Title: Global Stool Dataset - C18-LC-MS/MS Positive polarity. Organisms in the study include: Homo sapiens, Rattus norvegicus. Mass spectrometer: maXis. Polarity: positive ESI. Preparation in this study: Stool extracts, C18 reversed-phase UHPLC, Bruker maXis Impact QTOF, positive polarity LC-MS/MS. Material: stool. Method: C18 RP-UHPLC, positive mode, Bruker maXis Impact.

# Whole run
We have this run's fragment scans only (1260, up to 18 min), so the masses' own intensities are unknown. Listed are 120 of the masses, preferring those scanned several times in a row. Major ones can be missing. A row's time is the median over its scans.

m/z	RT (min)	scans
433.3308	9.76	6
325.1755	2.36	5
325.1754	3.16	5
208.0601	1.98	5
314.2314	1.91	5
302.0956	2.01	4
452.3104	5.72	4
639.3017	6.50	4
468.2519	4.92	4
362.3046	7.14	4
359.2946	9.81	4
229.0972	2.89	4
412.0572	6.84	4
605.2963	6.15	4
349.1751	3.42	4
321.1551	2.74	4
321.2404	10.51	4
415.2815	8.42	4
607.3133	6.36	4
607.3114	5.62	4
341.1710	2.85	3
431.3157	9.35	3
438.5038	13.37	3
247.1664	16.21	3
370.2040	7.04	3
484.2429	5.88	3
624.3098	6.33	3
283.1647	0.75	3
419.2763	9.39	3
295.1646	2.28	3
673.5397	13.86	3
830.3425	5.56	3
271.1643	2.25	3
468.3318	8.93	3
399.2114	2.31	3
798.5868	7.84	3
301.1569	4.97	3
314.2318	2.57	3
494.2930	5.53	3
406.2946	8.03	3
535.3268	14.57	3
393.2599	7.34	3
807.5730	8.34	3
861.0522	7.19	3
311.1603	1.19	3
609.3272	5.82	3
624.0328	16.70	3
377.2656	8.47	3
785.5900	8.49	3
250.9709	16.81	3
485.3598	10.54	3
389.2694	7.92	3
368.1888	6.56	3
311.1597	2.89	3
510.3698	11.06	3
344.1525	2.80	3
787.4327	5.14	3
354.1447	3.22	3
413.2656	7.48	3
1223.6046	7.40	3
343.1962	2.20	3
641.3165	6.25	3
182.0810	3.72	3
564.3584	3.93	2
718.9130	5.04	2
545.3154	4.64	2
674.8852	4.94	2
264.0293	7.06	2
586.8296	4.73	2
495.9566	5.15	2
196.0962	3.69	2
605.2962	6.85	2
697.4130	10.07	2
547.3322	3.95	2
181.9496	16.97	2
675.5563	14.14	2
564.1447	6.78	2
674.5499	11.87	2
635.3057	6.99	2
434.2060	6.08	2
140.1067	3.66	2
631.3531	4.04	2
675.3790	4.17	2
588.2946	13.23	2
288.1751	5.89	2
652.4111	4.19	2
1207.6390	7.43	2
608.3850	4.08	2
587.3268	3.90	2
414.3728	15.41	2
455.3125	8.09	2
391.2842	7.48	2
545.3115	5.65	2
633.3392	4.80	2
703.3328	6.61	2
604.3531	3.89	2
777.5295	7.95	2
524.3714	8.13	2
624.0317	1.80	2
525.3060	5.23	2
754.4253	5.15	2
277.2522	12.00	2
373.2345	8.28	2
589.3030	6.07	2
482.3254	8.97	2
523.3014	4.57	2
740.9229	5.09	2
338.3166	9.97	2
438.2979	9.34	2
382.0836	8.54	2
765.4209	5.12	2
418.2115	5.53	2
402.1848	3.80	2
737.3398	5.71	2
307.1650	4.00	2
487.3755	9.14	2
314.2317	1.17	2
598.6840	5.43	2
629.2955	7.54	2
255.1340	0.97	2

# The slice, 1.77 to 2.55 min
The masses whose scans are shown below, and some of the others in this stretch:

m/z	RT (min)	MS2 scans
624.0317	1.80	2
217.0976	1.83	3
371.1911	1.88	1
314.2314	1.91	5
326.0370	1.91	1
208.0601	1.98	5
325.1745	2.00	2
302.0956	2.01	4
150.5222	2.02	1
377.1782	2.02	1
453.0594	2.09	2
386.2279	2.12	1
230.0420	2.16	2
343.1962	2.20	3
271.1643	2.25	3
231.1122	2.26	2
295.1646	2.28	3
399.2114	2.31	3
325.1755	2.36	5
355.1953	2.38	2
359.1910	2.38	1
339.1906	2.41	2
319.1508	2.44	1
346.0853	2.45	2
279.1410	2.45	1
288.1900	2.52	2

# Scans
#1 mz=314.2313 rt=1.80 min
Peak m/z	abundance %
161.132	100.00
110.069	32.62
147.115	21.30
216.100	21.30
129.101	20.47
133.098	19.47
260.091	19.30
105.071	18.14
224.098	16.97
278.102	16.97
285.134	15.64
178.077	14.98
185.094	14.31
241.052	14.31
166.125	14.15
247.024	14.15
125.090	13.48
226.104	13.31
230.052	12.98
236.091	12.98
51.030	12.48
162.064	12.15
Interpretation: Tentative composition C17H32NO4+. This scan alone may not settle the call. Much of the strong signal is not assigned to this ion.

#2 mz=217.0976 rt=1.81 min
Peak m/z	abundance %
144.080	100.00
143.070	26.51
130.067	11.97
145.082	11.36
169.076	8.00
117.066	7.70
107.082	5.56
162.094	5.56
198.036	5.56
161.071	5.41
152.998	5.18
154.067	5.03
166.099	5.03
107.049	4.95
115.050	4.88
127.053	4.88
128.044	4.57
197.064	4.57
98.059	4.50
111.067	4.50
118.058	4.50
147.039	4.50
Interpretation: Tentative composition C12H13N2O2+. (p = 0.66).
Annotated peaks: m/z 98.059 C5H8NO+ loss of C7H5NO | m/z 107.049 C7H7O+ loss of C5H6N2O | m/z 115.050 C4H7N2O2+ loss of C8H6 | m/z 117.066 C4H9N2O2+ loss of C8H4 | m/z 127.053 C10H7+ loss of C2H6N2O2 | m/z 144.080 C10H10N+ loss of C2H3NO2 | m/z 161.071 C9H9N2O+ loss of C3H4O | m/z 169.076 C11H9N2+ loss of CH4O2

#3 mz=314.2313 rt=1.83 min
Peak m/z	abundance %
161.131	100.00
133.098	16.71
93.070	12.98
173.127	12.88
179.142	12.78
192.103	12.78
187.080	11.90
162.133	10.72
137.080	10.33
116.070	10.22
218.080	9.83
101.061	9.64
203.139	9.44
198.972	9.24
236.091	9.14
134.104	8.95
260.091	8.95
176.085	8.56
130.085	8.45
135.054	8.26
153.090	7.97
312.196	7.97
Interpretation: Tentative composition C17H32NO4+. (p = 0.53).
Annotated peaks: m/z 93.070 C7H9+ | m/z 116.070 C5H10NO2+ loss of C12H22O2 | m/z 130.085 C6H12NO2+ loss of C11H20O2 | m/z 137.080 C5H13O4+ loss of C12H19N | m/z 153.090 C9H13O2+ loss of C8H19NO2 | m/z 161.131 C12H17+ | m/z 179.142 C12H19O+ loss of C5H13NO3

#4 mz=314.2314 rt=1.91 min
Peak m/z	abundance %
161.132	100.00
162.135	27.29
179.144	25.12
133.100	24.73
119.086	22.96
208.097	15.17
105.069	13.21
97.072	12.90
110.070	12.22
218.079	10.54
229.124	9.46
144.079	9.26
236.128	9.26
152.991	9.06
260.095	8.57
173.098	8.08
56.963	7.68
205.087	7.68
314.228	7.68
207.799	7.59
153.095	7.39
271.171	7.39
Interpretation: Tentative composition C17H32NO4+. (p = 0.55).
Annotated peaks: m/z 105.069 C8H9+ | m/z 119.086 C9H11+ | m/z 133.100 C10H13+ | m/z 144.079 C10H10N+ | m/z 161.132 C12H17+ | m/z 314.228 C17H32NO4+ (precursor)

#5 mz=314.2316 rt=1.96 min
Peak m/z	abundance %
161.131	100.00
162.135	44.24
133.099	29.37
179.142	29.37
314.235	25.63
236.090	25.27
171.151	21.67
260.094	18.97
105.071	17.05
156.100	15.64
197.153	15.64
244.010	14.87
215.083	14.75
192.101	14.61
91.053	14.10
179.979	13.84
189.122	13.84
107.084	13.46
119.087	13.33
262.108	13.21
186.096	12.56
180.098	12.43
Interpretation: Tentative composition C17H32NO4+. Much of the strong signal is not assigned to this ion.

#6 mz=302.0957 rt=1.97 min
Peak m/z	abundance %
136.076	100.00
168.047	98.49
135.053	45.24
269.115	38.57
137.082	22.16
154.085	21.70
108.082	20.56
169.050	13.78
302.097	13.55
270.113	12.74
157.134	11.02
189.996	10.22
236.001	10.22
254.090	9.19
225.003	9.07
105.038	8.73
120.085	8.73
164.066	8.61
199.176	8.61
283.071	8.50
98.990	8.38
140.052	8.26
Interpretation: Tentative composition C15H16N3O2S+. (p = 0.63).
Annotated peaks: m/z 98.990 C4H3OS+ | m/z 136.076 C8H10NO+ loss of C7H6N2OS | m/z 140.052 C7H10NS+ loss of C8H6N2O2 | m/z 154.085 C8H12NO2+ loss of C7H4N2S | m/z 168.047 C8H10NOS+ loss of C7H6N2O | m/z 269.115 C15H15N3O2+• | m/z 302.097 C15H16N3O2S+ (precursor)
Possible structures for C15H15N3O2S [M+H]+ (probability): Cc1c[nH]c(CSc2nc3ccc(O)cc3[nH]2)c(C)c1=O, p=39% | COc1ccnc(CSc2nc3c(O)cccc3[nH]2)c1C (in silico), p=4% | none of these, p=57%

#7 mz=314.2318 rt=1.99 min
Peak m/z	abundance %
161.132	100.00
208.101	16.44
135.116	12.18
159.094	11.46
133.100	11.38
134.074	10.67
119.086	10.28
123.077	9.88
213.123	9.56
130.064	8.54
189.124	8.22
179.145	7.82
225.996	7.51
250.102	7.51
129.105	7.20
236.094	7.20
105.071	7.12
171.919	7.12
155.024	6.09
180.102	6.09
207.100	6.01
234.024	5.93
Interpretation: The ion is C17H32NO4+. (p = 0.98).
Annotated peaks: m/z 119.086 C9H11+ | m/z 130.064 C9H8N+ | m/z 133.100 C10H13+ | m/z 135.116 C10H15+ loss of C7H17NO4 | m/z 161.132 C12H17+

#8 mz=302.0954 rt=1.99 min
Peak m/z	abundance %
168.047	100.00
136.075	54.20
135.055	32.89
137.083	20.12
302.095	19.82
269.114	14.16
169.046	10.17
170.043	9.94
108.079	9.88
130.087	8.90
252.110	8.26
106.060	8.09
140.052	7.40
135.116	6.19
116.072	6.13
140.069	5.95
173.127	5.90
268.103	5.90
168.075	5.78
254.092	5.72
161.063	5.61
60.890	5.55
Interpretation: Likely formula C15H15N3O2S ([M+H]+, ion C15H16N3O2S+). (p = 0.78).
Annotated peaks: m/z 135.055 C7H7N2O+ loss of C8H9NOS | m/z 136.075 C8H10NO+ loss of C7H6N2OS | m/z 137.083 C8H11NO+• | m/z 140.052 C7H10NS+ loss of C8H6N2O2 | m/z 168.047 C8H10NOS+ loss of C7H6N2O | m/z 168.075 C7H10N3O2+ loss of C8H6S | m/z 254.092 C14H12N3O2+ loss of CH4S | m/z 269.114 C15H15N3O2+• | m/z 302.095 C15H16N3O2S+ (precursor)
Possible structures for C15H15N3O2S [M+H]+ (probability): Cc1c[nH]c(CSc2nc3ccc(O)cc3[nH]2)c(C)c1=O, p=33% | COc1ccnc(CSc2nc3c(O)cccc3[nH]2)c1C (in silico), p=10% | none of these, p=57%

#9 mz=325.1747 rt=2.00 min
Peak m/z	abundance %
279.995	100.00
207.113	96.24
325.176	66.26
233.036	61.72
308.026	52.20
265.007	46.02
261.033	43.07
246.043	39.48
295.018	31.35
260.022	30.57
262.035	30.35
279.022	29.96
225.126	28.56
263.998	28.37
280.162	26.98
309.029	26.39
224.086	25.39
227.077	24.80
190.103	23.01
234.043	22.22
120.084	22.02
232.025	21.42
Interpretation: Tentative composition C16H25N2O5+. This scan alone may not settle the call. Much of the strong signal is not assigned to this ion.

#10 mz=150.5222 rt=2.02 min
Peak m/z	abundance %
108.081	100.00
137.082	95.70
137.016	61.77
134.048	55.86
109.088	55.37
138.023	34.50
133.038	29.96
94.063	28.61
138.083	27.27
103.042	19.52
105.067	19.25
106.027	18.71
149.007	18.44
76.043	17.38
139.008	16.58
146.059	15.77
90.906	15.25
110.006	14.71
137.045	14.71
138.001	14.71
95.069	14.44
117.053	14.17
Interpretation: No formula scored well. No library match.

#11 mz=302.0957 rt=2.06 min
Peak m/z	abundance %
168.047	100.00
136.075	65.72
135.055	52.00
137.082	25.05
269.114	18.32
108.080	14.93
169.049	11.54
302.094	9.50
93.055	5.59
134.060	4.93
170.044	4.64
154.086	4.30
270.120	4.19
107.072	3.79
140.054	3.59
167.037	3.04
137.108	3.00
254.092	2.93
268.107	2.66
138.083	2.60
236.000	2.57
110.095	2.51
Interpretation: [M+H]+ of C15H15N3O2S; best candidate, uncertain: Cc1c[nH]c(CSc2nc3ccc(O)cc3[nH]2)c(C)c1=O. (p = 0.55).
Annotated peaks: m/z 108.080 C7H10N+ loss of C8H6N2O2S | m/z 134.060 C8H8NO+ loss of C7H8N2OS | m/z 135.055 C7H7N2O+ loss of C8H9NOS | m/z 136.075 C8H10NO+ loss of C7H6N2OS | m/z 154.086 C8H12NO2+ loss of C7H4N2S | m/z 168.047 C8H10NOS+ loss of C7H6N2O | m/z 302.094 C15H16N3O2S+ (precursor)
Possible structures for C15H15N3O2S [M+H]+ (probability): Cc1c[nH]c(CSc2nc3ccc(O)cc3[nH]2)c(C)c1=O, p=55% | COc1ccnc(CSc2nc3c(O)cccc3[nH]2)c1C (in silico), p=4% | none of these, p=41%

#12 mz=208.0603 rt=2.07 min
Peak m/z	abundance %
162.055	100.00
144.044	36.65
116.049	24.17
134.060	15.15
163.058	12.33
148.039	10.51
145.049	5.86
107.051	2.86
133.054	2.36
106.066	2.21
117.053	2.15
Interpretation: Likely formula C10H9NO4 ([M+H]+, ion C10H10NO4+). (p = 1.00).
Annotated peaks: m/z 116.049 C8H6N+ loss of C2H4O4 | m/z 134.060 C8H8NO+ loss of C2H2O3 | m/z 144.044 C9H6NO+ loss of CH2O2 + H2O | m/z 148.039 C8H6NO2+ loss of C2H4O2 | m/z 162.055 C9H8NO2+ loss of CH2O2
Possible structures for C10H9NO4 [M+H]+ (probability): 2-(7-hydroxy-2-oxo-1,3-dihydroindol-3-yl)acetic acid, O=C(O)CC1C(=O)Nc2c(O)cccc21, p=14% | 2-(6-hydroxy-2-oxo-1,3-dihydroindol-3-yl)acetic acid, O=C(O)CC1C(=O)Nc2cc(O)ccc21, p=5% | 2-(5-hydroxy-2-oxo-1,3-dihydroindol-3-yl)acetic acid, O=C(O)CC1C(=O)Nc2ccc(O)cc21 (in silico), p=3% | none of these, p=78%

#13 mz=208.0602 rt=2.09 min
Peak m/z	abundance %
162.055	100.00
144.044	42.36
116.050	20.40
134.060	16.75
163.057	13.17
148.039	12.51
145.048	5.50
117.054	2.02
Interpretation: Likely formula C10H9NO4 ([M+H]+, ion C10H10NO4+). (p = 1.00).
Annotated peaks: m/z 116.050 C8H6N+ loss of C2H4O4 | m/z 134.060 C8H8NO+ loss of C2H2O3 | m/z 144.044 C9H6NO+ loss of CH2O2 + H2O | m/z 148.039 C8H6NO2+ loss of C2H4O2 | m/z 162.055 C9H8NO2+ loss of CH2O2
Possible structures for C10H9NO4 [M+H]+ (probability): 2-(7-hydroxy-2-oxo-1,3-dihydroindol-3-yl)acetic acid, O=C(O)CC1C(=O)Nc2c(O)cccc21, p=14% | 2-(6-hydroxy-2-oxo-1,3-dihydroindol-3-yl)acetic acid, O=C(O)CC1C(=O)Nc2cc(O)ccc21, p=5% | 2-(5-hydroxy-2-oxo-1,3-dihydroindol-3-yl)acetic acid, O=C(O)CC1C(=O)Nc2ccc(O)cc21 (in silico), p=3% | none of these, p=78%

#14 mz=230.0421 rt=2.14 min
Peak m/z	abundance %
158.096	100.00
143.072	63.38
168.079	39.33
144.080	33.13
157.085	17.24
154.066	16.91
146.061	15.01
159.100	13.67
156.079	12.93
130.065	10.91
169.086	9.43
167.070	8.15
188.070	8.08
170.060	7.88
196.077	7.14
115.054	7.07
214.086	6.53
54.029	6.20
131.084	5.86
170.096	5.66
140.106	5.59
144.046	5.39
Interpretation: Tentative composition C10H9NNaO4+. Another ion of the same compound would help confirm this. Much of the strong signal is not assigned to this ion.

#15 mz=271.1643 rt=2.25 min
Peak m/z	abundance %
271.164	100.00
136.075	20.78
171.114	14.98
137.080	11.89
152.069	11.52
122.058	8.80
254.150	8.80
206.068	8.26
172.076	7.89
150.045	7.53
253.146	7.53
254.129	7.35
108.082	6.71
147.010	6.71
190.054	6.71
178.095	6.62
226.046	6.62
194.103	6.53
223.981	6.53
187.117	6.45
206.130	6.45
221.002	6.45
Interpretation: Tentative composition C13H23N2O4+. This scan alone may not settle the call.

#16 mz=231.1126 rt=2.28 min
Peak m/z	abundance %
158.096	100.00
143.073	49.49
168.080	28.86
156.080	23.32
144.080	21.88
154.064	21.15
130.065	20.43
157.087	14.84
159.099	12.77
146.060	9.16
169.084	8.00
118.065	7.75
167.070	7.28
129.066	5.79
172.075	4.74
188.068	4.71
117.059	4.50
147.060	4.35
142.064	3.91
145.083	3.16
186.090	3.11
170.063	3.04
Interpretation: Level 2: Tetrahydroharman-3-carboxylic acid | C13H14N2O2 | [M+H]+ | CC1NC(C(=O)O)Cc2c1[nH]c1ccccc21.
Annotated peaks: m/z 118.065 C8H8N+ loss of C5H7NO2 | m/z 129.066 C5H9N2O2+ loss of C8H6 | m/z 130.065 C9H8N+ indolylmethyl (quinolinium) | m/z 142.064 C10H8N+ loss of C3H7NO2 | m/z 143.073 C10H9N+• | m/z 144.080 C10H10N+ loss of C3H5NO2 | m/z 146.060 C9H8NO+ loss of C4H7NO | m/z 156.080 C11H10N+ loss of C2H5NO2 | m/z 157.087 C11H11N+• | m/z 158.096 C11H12N+ loss of C2H3NO2 | m/z 168.080 C12H10N+ loss of CH5NO2

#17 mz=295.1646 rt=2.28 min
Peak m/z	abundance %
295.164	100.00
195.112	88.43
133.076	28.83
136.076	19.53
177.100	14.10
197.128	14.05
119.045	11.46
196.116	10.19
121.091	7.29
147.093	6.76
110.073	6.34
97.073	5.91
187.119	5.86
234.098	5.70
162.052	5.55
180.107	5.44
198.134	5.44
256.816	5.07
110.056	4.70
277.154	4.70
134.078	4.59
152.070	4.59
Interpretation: Likely formula C15H22N2O4 ([M+H]+, ion C15H23N2O4+). (p = 0.81).
Annotated peaks: m/z 119.045 C3H7N2O3+ loss of C12H16O | m/z 133.076 C8H9N2+ loss of C7H14O4 | m/z 136.076 C8H10NO+ loss of C7H13NO3 | m/z 152.070 C8H10NO2+ loss of C7H13NO2 | m/z 195.112 C10H15N2O2+ loss of C5H8O2 | m/z 197.128 C10H17N2O2+ loss of C5H6O2 | m/z 277.154 C15H21N2O3+ loss of H2O | m/z 295.164 C15H23N2O4+ (precursor)

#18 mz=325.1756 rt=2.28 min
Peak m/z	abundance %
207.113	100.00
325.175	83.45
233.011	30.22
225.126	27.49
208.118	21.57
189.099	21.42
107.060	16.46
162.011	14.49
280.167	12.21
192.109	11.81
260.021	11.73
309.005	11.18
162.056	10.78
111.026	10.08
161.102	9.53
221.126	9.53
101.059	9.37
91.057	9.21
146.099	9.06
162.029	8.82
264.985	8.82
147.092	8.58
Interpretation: Tentative composition C16H25N2O5+. This scan alone may not settle the call.

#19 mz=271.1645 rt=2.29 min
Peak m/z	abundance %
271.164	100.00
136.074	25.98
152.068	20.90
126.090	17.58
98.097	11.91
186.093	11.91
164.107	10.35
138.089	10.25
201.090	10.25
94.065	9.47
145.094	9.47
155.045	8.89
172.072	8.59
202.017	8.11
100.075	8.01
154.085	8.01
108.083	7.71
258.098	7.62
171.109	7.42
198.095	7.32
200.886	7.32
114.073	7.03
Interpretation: Tentative composition C13H23N2O4+. This scan alone may not settle the call.

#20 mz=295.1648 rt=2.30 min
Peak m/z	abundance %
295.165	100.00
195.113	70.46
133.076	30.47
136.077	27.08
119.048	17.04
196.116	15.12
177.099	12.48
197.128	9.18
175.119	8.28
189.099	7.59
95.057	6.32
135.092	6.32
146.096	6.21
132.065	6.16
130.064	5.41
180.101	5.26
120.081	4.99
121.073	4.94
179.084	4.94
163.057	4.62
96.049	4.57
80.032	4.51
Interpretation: Likely formula C15H22N2O4 ([M+H]+, ion C15H23N2O4+). (p = 0.82).
Annotated peaks: m/z 120.081 C8H10N+ loss of C7H13NO4 | m/z 130.064 C9H8N+ loss of C6H15NO4 | m/z 132.065 C5H10NO3+ loss of C10H13NO | m/z 133.076 C8H9N2+ loss of C7H14O4 | m/z 135.092 C8H11N2+ loss of C7H12O4 | m/z 146.096 C10H12N+ loss of C5H11NO4 | m/z 195.113 C10H15N2O2+ loss of C5H8O2 | m/z 197.128 C10H17N2O2+ loss of C5H6O2 | m/z 295.165 C15H23N2O4+ (precursor)

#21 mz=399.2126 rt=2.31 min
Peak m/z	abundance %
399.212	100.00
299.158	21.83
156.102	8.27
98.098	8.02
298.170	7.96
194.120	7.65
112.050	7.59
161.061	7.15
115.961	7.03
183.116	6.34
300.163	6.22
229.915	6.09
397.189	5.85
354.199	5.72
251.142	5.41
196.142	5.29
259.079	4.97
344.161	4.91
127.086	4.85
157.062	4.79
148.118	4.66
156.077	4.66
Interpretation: Small ions: 156.102 C8H14NO2+, 127.086 C6H11N2O+, 112.050 C4H6N3O+. No formula scored well. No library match.

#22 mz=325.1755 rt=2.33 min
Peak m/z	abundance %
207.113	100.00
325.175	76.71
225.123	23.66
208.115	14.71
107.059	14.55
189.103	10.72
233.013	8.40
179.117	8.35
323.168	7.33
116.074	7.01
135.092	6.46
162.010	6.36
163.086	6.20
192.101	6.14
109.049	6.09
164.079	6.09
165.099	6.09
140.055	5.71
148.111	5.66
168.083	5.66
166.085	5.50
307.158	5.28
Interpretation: Likely formula C16H24N2O5 ([M+H]+, ion C16H25N2O5+). This scan alone may not settle the call. (p = 0.73).
Annotated peaks: m/z 107.059 C6H7N2+ | m/z 109.049 C3H9O4+ | m/z 135.092 C8H11N2+ loss of C8H14O5 | m/z 140.055 C3H10NO5+ loss of C13H15N | m/z 148.111 C10H14N+ loss of C6H11NO5 | m/z 163.086 C9H11N2O+ loss of C7H14O4 | m/z 166.085 C9H12NO2+ loss of C7H13NO3 | m/z 179.117 C10H15N2O+ loss of C6H10O4 | m/z 192.101 C11H14NO2+ loss of C5H11NO3 | m/z 207.113 C11H15N2O2+ loss of C5H10O3 | m/z 225.123 C11H17N2O3+ loss of C5H8O2

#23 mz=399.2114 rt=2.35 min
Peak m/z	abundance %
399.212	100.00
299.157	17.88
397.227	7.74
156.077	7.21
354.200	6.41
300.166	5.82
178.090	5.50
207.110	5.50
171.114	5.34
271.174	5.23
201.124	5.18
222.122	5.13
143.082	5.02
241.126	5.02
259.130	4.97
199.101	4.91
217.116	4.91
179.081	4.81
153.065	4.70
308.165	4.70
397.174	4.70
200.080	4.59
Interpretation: Small ions: 143.082 C6H11N2O2+. No formula scored well. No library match.

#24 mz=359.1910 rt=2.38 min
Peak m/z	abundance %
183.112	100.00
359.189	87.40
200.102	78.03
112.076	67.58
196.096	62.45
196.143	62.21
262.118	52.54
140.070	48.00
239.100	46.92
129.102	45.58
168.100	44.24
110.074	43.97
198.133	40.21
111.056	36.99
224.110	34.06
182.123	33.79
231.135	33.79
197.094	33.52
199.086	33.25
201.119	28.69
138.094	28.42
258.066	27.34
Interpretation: Small ions: 129.102 C6H13N2O+, 112.076 C6H10NO+. No formula scored well. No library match.

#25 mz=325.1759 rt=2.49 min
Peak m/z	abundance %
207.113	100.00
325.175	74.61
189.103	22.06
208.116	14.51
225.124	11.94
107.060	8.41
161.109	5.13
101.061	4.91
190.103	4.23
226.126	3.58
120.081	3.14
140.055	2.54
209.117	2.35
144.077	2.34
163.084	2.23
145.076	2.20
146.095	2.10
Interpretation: Likely formula C16H24N2O5 ([M+H]+, ion C16H25N2O5+). This scan alone may not settle the call. (p = 0.70).
Annotated peaks: m/z 107.060 C6H7N2+ | m/z 189.103 C11H13N2O+ loss of C5H12O4 | m/z 207.113 C11H15N2O2+ loss of C5H10O3 | m/z 325.175 C16H25N2O5+ (precursor)

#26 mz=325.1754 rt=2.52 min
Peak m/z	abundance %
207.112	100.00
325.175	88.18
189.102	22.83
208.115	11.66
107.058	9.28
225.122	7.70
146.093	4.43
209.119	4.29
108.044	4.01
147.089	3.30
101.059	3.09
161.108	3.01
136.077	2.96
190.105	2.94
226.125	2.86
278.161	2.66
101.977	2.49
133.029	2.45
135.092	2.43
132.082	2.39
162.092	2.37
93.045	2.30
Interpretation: Likely formula C16H24N2O5 ([M+H]+, ion C16H25N2O5+). This scan alone may not settle the call. (p = 0.72).
Annotated peaks: m/z 108.044 C6H6NO+ | m/z 189.102 C11H13N2O+ loss of C5H12O4 | m/z 207.112 C11H15N2O2+ loss of C5H10O3 | m/z 225.122 C11H17N2O3+ loss of C5H8O2 | m/z 325.175 C16H25N2O5+ (precursor)

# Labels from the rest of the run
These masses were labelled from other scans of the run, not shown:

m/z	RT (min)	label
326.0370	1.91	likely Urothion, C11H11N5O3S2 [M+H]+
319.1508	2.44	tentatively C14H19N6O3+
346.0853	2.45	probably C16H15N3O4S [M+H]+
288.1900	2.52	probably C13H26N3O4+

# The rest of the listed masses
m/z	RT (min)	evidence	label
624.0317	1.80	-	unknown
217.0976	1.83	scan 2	tentatively C12H13N2O2+
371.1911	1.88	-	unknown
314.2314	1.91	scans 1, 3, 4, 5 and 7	tentatively C17H32NO4+ (the spectrum may be mixed)
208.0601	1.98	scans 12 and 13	probably C10H9NO4 [M+H]+
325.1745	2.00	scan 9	tentatively C16H25N2O5+ (the spectrum may be mixed)
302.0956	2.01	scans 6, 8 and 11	tentatively Cc1c[nH]c(CSc2nc3ccc(O)cc3[nH]2)c(C)c1=O, C15H15N3O2S [M+H]+
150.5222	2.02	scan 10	unknown
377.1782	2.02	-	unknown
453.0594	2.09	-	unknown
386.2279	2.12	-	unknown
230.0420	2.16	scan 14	tentatively C10H9NNaO4+ (the spectrum may be mixed)
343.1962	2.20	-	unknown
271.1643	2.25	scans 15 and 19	tentatively C13H23N2O4+
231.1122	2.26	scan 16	putatively Tetrahydroharman-3-carboxylic acid, C13H14N2O2 [M+H]+
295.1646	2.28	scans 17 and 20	probably C15H22N2O4 [M+H]+
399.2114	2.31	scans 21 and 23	unknown
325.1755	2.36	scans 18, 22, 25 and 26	probably C16H24N2O5 [M+H]+
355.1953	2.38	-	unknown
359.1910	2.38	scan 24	unknown
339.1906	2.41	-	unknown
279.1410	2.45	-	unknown